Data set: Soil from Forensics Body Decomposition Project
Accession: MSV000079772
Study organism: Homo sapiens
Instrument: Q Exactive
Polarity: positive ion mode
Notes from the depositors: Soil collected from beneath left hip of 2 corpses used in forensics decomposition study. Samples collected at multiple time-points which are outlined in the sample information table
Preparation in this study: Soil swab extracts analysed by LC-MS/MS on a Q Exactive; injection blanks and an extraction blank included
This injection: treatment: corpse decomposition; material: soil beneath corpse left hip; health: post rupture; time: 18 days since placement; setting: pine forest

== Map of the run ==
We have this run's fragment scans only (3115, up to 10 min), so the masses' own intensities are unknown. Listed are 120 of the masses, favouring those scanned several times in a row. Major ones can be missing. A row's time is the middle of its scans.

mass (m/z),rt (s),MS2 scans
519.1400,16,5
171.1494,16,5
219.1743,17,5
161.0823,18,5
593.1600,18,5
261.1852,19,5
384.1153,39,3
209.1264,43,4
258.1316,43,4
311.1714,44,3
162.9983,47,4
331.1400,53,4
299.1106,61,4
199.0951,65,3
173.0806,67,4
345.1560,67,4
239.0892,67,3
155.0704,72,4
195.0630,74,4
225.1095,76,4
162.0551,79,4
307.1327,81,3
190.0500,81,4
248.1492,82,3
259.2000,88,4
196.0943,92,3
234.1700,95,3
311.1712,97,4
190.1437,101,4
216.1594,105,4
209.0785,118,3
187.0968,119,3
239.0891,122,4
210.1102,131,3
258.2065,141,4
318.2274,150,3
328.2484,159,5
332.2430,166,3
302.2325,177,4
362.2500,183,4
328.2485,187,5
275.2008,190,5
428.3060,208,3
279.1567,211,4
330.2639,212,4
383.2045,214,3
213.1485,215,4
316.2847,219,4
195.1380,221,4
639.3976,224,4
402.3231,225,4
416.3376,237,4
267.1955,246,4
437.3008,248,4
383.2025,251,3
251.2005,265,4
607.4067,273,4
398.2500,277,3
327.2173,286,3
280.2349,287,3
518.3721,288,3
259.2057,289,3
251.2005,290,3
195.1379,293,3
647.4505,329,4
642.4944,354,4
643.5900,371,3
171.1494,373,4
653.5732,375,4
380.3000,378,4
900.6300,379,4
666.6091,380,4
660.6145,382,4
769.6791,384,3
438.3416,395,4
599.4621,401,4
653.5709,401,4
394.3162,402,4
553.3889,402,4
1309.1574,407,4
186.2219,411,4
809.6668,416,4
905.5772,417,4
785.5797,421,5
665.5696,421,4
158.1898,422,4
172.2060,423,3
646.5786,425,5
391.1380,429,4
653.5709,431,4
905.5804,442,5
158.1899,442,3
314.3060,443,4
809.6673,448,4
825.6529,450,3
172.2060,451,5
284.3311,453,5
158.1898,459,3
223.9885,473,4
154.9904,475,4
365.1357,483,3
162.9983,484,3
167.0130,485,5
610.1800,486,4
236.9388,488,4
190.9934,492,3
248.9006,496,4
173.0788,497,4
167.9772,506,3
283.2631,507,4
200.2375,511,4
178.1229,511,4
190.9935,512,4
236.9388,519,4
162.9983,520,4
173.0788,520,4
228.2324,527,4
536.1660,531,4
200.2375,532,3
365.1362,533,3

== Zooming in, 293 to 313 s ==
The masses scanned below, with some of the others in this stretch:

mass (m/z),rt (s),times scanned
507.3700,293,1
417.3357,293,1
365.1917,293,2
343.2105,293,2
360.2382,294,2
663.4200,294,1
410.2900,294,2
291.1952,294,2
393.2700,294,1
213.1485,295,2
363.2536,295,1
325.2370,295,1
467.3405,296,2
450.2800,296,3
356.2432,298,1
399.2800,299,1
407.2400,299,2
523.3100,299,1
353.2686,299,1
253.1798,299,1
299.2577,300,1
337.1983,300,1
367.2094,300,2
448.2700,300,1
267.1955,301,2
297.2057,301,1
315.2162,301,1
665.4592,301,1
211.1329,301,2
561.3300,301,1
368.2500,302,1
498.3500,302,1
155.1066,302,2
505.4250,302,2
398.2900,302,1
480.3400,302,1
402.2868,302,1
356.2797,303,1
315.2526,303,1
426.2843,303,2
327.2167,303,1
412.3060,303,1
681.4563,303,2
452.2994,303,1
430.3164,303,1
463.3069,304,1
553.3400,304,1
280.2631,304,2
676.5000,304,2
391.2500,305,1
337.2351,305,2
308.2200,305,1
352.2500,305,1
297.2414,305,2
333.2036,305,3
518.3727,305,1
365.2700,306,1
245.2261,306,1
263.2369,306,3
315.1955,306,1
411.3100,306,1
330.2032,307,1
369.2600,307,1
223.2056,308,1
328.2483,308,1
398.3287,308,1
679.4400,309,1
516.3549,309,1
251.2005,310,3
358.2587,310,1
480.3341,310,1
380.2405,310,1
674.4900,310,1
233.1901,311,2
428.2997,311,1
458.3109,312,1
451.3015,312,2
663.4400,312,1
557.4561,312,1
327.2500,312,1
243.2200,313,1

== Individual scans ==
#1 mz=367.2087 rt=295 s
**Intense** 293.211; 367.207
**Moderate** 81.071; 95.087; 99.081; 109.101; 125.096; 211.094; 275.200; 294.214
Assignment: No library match. Formula: undetermined. By mass alone: 109.101 C8H13+, 99.081 C6H11O+.

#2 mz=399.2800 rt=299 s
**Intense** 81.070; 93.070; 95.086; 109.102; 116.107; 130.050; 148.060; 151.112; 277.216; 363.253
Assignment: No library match. Formula: undetermined. By mass alone: 151.112 C10H15O+, 130.050 C5H8NO3+, 116.107 C6H14NO+, 109.102 C8H13+, 95.086 C7H11+, 93.070 C7H9+, 81.070 C6H9+.

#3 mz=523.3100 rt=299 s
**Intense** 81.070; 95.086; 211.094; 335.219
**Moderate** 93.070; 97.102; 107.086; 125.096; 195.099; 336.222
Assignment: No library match. Formula: undetermined. By mass alone: 107.086 C8H11+, 97.102 C7H13+, 95.086 C7H11+, 93.070 C7H9+, 81.070 C6H9+.

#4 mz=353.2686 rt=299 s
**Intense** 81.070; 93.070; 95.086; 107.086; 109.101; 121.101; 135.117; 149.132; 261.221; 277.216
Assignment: Tentatively the lipid MG 18:3 (C21H36O4, [M+H]+).
Fragment ions: 81.070: C6H9+; 93.070: C7H9+; 95.086: C7H11+; 107.086: C8H11+; 109.101: C8H13+; 149.132: C11H17+; 261.221: C18H29O+ loss of C3H8O3; 277.216: C18H29O2+ loss of C3H8O2

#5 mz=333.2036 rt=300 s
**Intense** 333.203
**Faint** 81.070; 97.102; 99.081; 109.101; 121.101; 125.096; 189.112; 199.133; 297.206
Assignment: Likely formula C18H30O4 ([M+Na]+, ion C18H30NaO4+). This scan alone may not settle the call.
Fragment ions: 81.070: C6H9+; 97.102: C7H13+; 99.081: C6H11O+; 109.101: C8H13+; 189.112: C9H17O4+; 199.133: C11H19O3+; 297.206: C17H29O4+ loss of CHNa; 333.203: C18H30NaO4+ precursor

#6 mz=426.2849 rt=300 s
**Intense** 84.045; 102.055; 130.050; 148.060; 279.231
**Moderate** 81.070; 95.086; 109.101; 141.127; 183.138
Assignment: Likely formula C23H39NO6 ([M+H]+, ion C23H40NO6+). Class: Carboxylic acids and derivatives.
Fragment ions: 81.070: C6H9+; 84.045: C4H6NO+; 95.086: C7H11+; 102.055: C4H8NO2+; 109.101: C8H13+; 130.050: C5H8NO3+; 141.127: C9H17O+; 148.060: C5H10NO4+; 183.138: C11H19O2+; 279.231: C18H31O2+

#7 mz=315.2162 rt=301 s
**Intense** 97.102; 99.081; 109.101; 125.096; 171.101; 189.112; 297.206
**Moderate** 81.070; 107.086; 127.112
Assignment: Likely formula C17H30O5 ([M+H]+, ion C17H31O5+).
Fragment ions: 81.070: C6H9+; 97.102: C7H13+; 99.081: C6H11O+; 107.086: C8H11+; 109.101: C8H13+; 127.112: C8H15O+; 171.101: C9H15O3+; 189.112: C9H17O4+; 297.206: C17H29O4+ loss of H2O

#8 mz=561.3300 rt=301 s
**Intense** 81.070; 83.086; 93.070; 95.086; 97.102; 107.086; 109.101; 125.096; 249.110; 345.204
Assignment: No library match. Formula: undetermined. By mass alone: 109.101 C8H13+, 107.086 C8H11+, 97.102 C7H13+, 95.086 C7H11+, 93.070 C7H9+, 83.086 C6H11+, 81.070 C6H9+.

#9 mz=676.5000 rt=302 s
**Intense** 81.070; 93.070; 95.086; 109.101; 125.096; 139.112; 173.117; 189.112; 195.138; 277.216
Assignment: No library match. Ranked ion formulas (unconfirmed): C36H70NO10+, score 0.59. The first would be C36H66O10 as [M+NH4]+. If C36H70NO10+: peaks explained: 277.216 C18H29O2+, 195.138 C12H19O2+, 189.112 C9H17O4+, 173.117 C9H17O3+, 139.112 C9H15O+, 109.101 C8H13+, 95.086 C7H11+, 93.070 C7H9+, 81.070 C6H9+.

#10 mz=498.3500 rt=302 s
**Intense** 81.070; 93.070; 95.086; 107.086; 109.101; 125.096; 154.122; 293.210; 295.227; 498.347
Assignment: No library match. Formula: undetermined. By mass alone: 109.101 C8H13+, 107.086 C8H11+, 95.086 C7H11+, 93.070 C7H9+, 81.070 C6H9+.

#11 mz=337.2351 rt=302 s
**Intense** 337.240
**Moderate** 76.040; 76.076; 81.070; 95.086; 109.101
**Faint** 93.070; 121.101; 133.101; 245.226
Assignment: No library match. Formula: undetermined. By mass alone: 109.101 C8H13+, 95.086 C7H11+, 93.070 C7H9+, 81.070 C6H9+, 76.076 C3H10NO+, 76.040 C2H6NO2+.

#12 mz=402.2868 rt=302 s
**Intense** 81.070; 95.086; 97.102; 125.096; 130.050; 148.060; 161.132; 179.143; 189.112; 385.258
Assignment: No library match. Formula: undetermined. By mass alone: 161.132 C12H17+, 130.050 C5H8NO3+, 97.102 C7H13+, 95.086 C7H11+, 81.070 C6H9+.

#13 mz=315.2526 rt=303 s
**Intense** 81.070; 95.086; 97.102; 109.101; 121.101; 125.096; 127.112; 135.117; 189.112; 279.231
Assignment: Likely formula C18H34O4 ([M+H]+, ion C18H35O4+). Class: Fatty Acyls.
Fragment ions: 81.070: C6H9+; 95.086: C7H11+; 97.102: C7H13+; 109.101: C8H13+; 127.112: C8H15O+; 189.112: C9H17O4+; 279.231: C18H31O2+ loss of 2 H2O

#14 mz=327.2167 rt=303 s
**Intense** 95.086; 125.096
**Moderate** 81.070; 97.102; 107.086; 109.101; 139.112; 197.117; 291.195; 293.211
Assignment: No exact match. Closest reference: FA 18:3;O2 ([M+H-H2O]+ 293.2111), shifted by +34.0055 (+H2O2). Ion formula C18H31O5+. The scaffold is a hypothesis.
Fragment ions: 81.070: C6H9+; 95.086: C7H11+; 97.102: C7H13+; 107.086: C8H11+; 109.101: C8H13+; 197.117: C11H17O3+

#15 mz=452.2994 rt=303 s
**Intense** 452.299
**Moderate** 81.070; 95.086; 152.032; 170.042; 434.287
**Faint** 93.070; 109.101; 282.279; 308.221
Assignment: Tentatively 2-(12-hydroxyoctadecanoylamino)pentanedioic acid, CCCCCCC(O)CCCCCCCCCCC(=O)NC(CCC(=O)O)C(=O)O or a related isomer (C23H43NO6, [M+Na]+). Class: Carboxylic acids and derivatives. This ion alone may not settle the call.
Fragment ions: 81.070: C6H9+; 93.070: C7H9+; 95.086: C7H11+; 109.101: C8H13+; 152.032: C5H7NNaO3+; 170.042: C5H9NNaO4+; 282.279: C18H36NO+; 308.221: C16H31NNaO3+; 434.287: C23H41NNaO5+ loss of H2O; 452.299: C23H43NNaO6+ precursor

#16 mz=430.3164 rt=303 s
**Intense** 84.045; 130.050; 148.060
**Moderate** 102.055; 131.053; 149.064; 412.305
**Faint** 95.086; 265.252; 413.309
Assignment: Elutes with scan 15, and the two masses fit one molecule, C23H43NO6, as [M+Na]+ there and [M+H]+ here. Tentatively 2-(12-hydroxyoctadecanoylamino)pentanedioic acid, CCCCCCC(O)CCCCCCCCCCC(=O)NC(CCC(=O)O)C(=O)O or a related isomer (C23H43NO6, [M+H]+). Class: Carboxylic acids and derivatives.
Fragment ions: 84.045: C4H6NO+; 102.055: C4H8NO2+; 130.050: C5H8NO3+; 148.060: C5H10NO4+; 265.252: C18H33O+; 412.305: C23H42NO5+ loss of H2O
Structure candidates for C23H43NO6 [M+H]+, most likely first: 33% 2-(12-hydroxyoctadecanoylamino)pentanedioic acid, CCCCCCC(O)CCCCCCCCCCC(=O)NC(CCC(=O)O)C(=O)O; 6% 3-hydroxyoctadecanoyl glutamic acid, CCCCCCCCCCCCCCCC(O)CC(=O)NC(CCC(=O)O)C(=O)O (in silico); 61% not listed

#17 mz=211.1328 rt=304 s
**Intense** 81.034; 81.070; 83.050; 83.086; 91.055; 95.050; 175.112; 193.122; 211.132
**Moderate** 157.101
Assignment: Level 3: related to the [M+H-H2O]+ ion of Brassylic acid, O=C(O)CCCCCCCCCCCC(=O)O, with -CH4 (-16.0313 Da). Ion formula C12H19O3+. The scaffold is a hypothesis.
Fragment ions: 81.034: C5H5O+; 81.070: C6H9+; 83.050: C5H7O+; 83.086: C6H11+; 91.055: C7H7+; 95.050: C6H7O+; 157.101: C12H13+ loss of 3 H2O; 175.112: C12H15O+ loss of 2 H2O; 193.122: C12H17O2+ loss of H2O; 211.132: C12H19O3+ precursor

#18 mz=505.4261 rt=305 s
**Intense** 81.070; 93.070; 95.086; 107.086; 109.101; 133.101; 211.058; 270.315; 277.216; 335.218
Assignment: Ion formula C32H57O4+; adduct and structure open. This scan alone may not settle the call.
Fragment ions: 81.070: C6H9+; 93.070: C7H9+; 95.086: C7H11+; 107.086: C8H11+; 109.101: C8H13+; 277.216: C18H29O2+

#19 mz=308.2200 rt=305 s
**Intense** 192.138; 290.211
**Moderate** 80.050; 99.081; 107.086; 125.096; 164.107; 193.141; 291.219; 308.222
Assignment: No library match. Formula: undetermined. Precursor loses H2O to 290.211. By mass alone: 107.086 C8H11+, 99.081 C6H11O+, 80.050 C5H6N+.

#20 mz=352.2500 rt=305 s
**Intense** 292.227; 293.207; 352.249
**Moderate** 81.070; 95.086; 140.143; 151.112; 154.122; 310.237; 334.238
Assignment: Ion formula C20H34NO4+; adduct and structure open.
Fragment ions: 81.070: C6H9+; 95.086: C7H11+; 140.143: C9H18N+; 151.112: C10H15O+; 154.122: C9H16NO+; 292.227: C18H30NO2+ loss of C2H4O2; 310.237: C18H32NO3+ loss of C2H2O; 334.238: C20H32NO3+ loss of H2O; 352.249: C20H34NO4+ precursor

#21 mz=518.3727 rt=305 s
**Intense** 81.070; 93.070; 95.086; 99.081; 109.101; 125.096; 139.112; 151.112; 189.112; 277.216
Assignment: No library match. Formula: undetermined. By mass alone: 151.112 C10H15O+, 109.101 C8H13+, 99.081 C6H11O+, 95.086 C7H11+, 93.070 C7H9+, 81.070 C6H9+.

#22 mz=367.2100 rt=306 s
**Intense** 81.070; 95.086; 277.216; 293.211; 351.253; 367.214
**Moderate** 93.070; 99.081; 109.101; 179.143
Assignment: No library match. Formula: undetermined. Precursor loses C2H2O3 to 293.211. By mass alone: 109.101 C8H13+, 99.081 C6H11O+, 95.086 C7H11+, 93.070 C7H9+, 81.070 C6H9+.

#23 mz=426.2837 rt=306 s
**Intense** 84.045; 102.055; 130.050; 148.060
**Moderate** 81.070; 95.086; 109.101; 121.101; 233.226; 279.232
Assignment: Likely formula C23H39NO6 ([M+H]+, ion C23H40NO6+). Class: Carboxylic acids and derivatives.
Fragment ions: 81.070: C6H9+; 84.045: C4H6NO+; 95.086: C7H11+; 102.055: C4H8NO2+; 109.101: C8H13+; 130.050: C5H8NO3+; 148.060: C5H10NO4+; 233.226: C17H29+; 279.232: C18H31O2+

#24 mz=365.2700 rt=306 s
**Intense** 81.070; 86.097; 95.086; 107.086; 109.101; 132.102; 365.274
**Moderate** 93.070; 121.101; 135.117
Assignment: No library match. Formula: undetermined. By mass alone: 132.102 C6H14NO2+, 109.101 C8H13+, 107.086 C8H11+, 95.086 C7H11+, 93.070 C7H9+, 86.097 C5H12N+, 81.070 C6H9+. Commonly read as 86.097 (leucine or isoleucine immonium), though other structures fit.

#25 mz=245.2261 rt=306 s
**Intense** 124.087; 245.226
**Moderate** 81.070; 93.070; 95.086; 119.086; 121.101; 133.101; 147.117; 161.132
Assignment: Ion formula C18H29+; adduct and structure open.
Fragment ions: 81.070: C6H9+; 93.070: C7H9+; 95.086: C7H11+; 119.086: C9H11+; 147.117: C11H15+ loss of C7H14; 161.132: C12H17+ loss of C6H12; 245.226: C18H29+ precursor
Structure candidates for C18H30O [M+H-H2O]+, most likely first: 5% octadeca-7,9,12,15-tetraen-6-ol, CCC=CCC=CCC=CC=CC(O)CCCCC; 95% not listed

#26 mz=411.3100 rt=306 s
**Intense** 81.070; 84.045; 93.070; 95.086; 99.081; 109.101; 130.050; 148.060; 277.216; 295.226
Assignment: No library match. Formula: undetermined. By mass alone: 130.050 C5H8NO3+, 109.101 C8H13+, 99.081 C6H11O+, 95.086 C7H11+, 93.070 C7H9+, 84.045 C4H6NO+, 81.070 C6H9+. Commonly read as 84.045 (glutamate or glutamine fragment), though other structures fit.

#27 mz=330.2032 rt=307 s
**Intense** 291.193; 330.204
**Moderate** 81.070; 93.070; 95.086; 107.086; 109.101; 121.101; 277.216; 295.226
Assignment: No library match. Formula: undetermined. By mass alone: 109.101 C8H13+, 107.086 C8H11+, 95.086 C7H11+, 93.070 C7H9+, 81.070 C6H9+.

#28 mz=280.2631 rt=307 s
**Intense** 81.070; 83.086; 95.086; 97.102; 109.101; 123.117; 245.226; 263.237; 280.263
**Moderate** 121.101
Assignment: Likely the lipid FA 18:2 amide (C18H33NO, [M+H]+).
Fragment ions: 81.070: C6H9+; 83.086: C6H11+; 95.086: C7H11+; 97.102: C7H13+; 109.101: C8H13+; 123.117: C9H15+; 245.226: C18H29+ loss of H2O + NH3; 263.237: C18H31O+ loss of NH3; 280.263: C18H34NO+ precursor

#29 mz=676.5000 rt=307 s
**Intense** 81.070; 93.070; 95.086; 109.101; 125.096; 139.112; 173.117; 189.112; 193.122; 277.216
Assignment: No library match. Ranked ion formulas (unconfirmed): C36H70NO10+, score 0.59. The first would be C36H66O10 as [M+NH4]+. If C36H70NO10+: peaks explained: 277.216 C18H29O2+, 193.122 C12H17O2+, 189.112 C9H17O4+, 173.117 C9H17O3+, 139.112 C9H15O+, 109.101 C8H13+, 95.086 C7H11+, 93.070 C7H9+, 81.070 C6H9+.

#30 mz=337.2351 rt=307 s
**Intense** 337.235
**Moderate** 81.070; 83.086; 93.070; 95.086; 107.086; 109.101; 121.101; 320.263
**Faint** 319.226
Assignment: Appears at about the same time as scan 13, and the two masses fit one molecule, C18H34O4, as [M+H]+ there and [M+Na]+ here. So this ion is probably C18H34NaO4+.
Fragment ions: 81.070: C6H9+; 83.086: C6H11+; 93.070: C7H9+; 95.086: C7H11+; 107.086: C8H11+; 109.101: C8H13+; 319.226: C18H32NaO3+ loss of H2O; 337.235: C18H34NaO4+ precursor

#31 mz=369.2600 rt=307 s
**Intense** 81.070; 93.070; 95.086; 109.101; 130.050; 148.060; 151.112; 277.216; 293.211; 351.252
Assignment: Best ion formula, uncertain: C19H38NaO5+. This ion alone may not settle the call.
Fragment ions: 81.070: C6H9+; 93.070: C7H9+; 95.086: C7H11+; 109.101: C8H13+; 151.112: C10H15O+; 277.216: C18H29O2+; 351.252: C19H36NaO4+ loss of H2O

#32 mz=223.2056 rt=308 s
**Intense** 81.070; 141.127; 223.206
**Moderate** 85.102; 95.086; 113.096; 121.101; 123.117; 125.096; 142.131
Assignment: Ion formula C15H27O+; adduct and structure open.
Fragment ions: 81.070: C6H9+; 85.102: C6H13+; 95.086: C7H11+; 113.096: C7H13O+; 123.117: C9H15+; 141.127: C9H17O+ loss of C6H10; 223.206: C15H27O+ precursor

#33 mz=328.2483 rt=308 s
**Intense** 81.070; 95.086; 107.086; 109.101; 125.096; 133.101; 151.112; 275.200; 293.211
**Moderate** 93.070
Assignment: Appears at about the same time as scan 5, and the two masses fit one molecule, C18H30O4, as [M+Na]+ there and [M+NH4]+ here. The ion is then C18H34NO4+.
Fragment ions: 81.070: C6H9+; 93.070: C7H9+; 95.086: C7H11+; 107.086: C8H11+; 109.101: C8H13+; 151.112: C10H15O+; 275.200: C18H27O2+ loss of 2 H2O + NH3; 293.211: C18H29O3+ loss of H2O + NH3

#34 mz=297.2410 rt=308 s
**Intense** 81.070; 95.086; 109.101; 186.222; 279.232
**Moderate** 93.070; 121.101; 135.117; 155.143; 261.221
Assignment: Appears at about the same time as scan 13, and the two masses fit one molecule, C18H34O4, as [M+H]+ there and [M+H-H2O]+ here. So this ion is probably C18H33O3+.
Fragment ions: 81.070: C6H9+; 93.070: C7H9+; 95.086: C7H11+; 109.101: C8H13+; 155.143: C10H19O+; 261.221: C18H29O+ loss of 2 H2O; 279.232: C18H31O2+ loss of H2O

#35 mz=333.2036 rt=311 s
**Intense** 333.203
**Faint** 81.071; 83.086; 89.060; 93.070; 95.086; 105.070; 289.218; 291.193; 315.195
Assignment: Likely formula C18H30O4 ([M+Na]+, ion C18H30NaO4+).
Fragment ions: 81.071: C6H9+; 83.086: C6H11+; 93.070: C7H9+; 95.086: C7H11+; 105.070: C8H9+; 291.193: C16H28NaO3+ loss of C2H2O; 315.195: C18H28NaO3+ loss of H2O; 333.203: C18H30NaO4+ precursor

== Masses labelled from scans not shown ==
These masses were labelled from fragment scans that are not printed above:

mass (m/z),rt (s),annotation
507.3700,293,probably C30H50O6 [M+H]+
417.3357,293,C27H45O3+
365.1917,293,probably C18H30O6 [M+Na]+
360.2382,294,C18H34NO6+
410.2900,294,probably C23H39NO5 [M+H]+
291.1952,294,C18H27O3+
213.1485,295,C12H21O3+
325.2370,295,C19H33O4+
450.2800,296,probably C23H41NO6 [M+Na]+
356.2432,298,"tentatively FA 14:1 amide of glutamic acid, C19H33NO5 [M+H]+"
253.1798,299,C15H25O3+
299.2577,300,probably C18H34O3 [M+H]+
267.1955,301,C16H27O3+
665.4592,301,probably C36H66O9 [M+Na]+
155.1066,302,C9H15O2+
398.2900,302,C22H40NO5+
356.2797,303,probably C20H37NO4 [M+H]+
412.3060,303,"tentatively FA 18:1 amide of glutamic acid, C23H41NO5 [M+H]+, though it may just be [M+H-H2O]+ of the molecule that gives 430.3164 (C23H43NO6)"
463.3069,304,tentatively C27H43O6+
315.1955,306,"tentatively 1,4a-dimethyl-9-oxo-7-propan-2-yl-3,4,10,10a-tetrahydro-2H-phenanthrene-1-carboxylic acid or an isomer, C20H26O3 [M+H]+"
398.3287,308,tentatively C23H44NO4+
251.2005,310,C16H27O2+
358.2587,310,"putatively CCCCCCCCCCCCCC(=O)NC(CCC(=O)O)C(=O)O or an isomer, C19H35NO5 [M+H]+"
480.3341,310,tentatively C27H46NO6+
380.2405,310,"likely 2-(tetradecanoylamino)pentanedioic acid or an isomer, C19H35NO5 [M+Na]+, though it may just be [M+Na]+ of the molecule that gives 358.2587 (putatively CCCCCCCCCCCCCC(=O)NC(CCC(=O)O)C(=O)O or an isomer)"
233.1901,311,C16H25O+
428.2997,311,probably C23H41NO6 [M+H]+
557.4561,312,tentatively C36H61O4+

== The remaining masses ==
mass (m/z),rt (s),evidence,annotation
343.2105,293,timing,probably [M+H]+ of the molecule that gives 365.1917 (C18H30O6)
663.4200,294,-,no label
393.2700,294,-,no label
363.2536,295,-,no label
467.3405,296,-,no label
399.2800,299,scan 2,no label
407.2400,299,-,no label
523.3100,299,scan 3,no label
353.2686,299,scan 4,"tentatively MG 18:3, C21H36O4 [M+H]+"
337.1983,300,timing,probably [M+Na]+ of the molecule that gives 315.2162 (C17H30O5)
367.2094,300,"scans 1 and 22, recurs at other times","no label (perhaps background, or a peak's tail)"
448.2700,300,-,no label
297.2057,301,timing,probably [M+H-H2O]+ of the molecule that gives 315.2162 (C17H30O5)
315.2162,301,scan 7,probably C17H30O5 [M+H]+
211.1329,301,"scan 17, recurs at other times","C12H19O3+ (perhaps background, or a peak's tail)"
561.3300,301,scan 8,no label
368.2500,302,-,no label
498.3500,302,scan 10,no label
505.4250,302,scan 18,probably C32H57O4+
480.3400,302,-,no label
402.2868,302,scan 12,no label
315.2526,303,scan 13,probably C18H34O4 [M+H]+
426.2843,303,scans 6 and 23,probably C23H39NO6 [M+H]+
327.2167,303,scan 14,C18H31O5+
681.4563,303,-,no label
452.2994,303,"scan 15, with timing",probably [M+Na]+ of the molecule that gives 430.3164 (C23H43NO6)
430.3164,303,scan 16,"tentatively 2-(12-hydroxyoctadecanoylamino)pentanedioic acid or an isomer, C23H43NO6 [M+H]+"
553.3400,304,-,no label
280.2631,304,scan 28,"likely FA 18:2 amide, C18H33NO [M+H]+"
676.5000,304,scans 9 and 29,no label
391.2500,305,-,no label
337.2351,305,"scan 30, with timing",probably [M+Na]+ of the molecule that gives 315.2526 (C18H34O4)
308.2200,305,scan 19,no label
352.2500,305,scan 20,C20H34NO4+
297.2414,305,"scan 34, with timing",probably [M+H-H2O]+ of the molecule that gives 315.2526 (C18H34O4)
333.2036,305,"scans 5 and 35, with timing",probably [M+Na]+ of the molecule that gives 328.2483 (C18H30O4)
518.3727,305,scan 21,no label
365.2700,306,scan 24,no label
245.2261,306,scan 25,C18H29+
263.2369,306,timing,probably [M+H-NH3]+ of the molecule that gives 280.2631 (likely FA 18:2 amide)
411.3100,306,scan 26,no label
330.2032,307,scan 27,no label
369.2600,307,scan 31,tentatively C19H38NaO5+
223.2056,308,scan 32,C15H27O+
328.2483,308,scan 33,probably C18H30O4 [M+NH4]+
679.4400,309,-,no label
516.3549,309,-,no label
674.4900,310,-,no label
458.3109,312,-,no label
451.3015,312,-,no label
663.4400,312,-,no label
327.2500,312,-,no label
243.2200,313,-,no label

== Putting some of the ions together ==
- At 293 s, 2 masses probably come from one molecule, C18H30O6: 365.1917 [M+Na]+ and 343.2105 [M+H]+.
- At 301 s, 3 masses probably come from one molecule, C17H30O5: 315.2162 [M+H]+, 337.1983 [M+Na]+ and 297.2057 [M+H-H2O]+.
- At 303 s, 3 masses probably come from one molecule, C18H34O4: 315.2526 [M+H]+, 337.2351 [M+Na]+ and 297.2414 [M+H-H2O]+.
- At 303 s, 2 masses probably come from one molecule, tentatively 2-(12-hydroxyoctadecanoylamino)pentanedioic acid or an isomer (C23H43NO6): 430.3164 [M+H]+ and 452.2994 [M+Na]+.
- At 304 s, 2 masses probably come from one molecule, likely FA 18:2 amide (C18H33NO): 280.2631 [M+H]+ and 263.2369 [M+H-NH3]+.
- At 308 s, 2 masses probably come from one molecule, C18H30O4: 328.2483 [M+NH4]+ and 333.2036 [M+Na]+.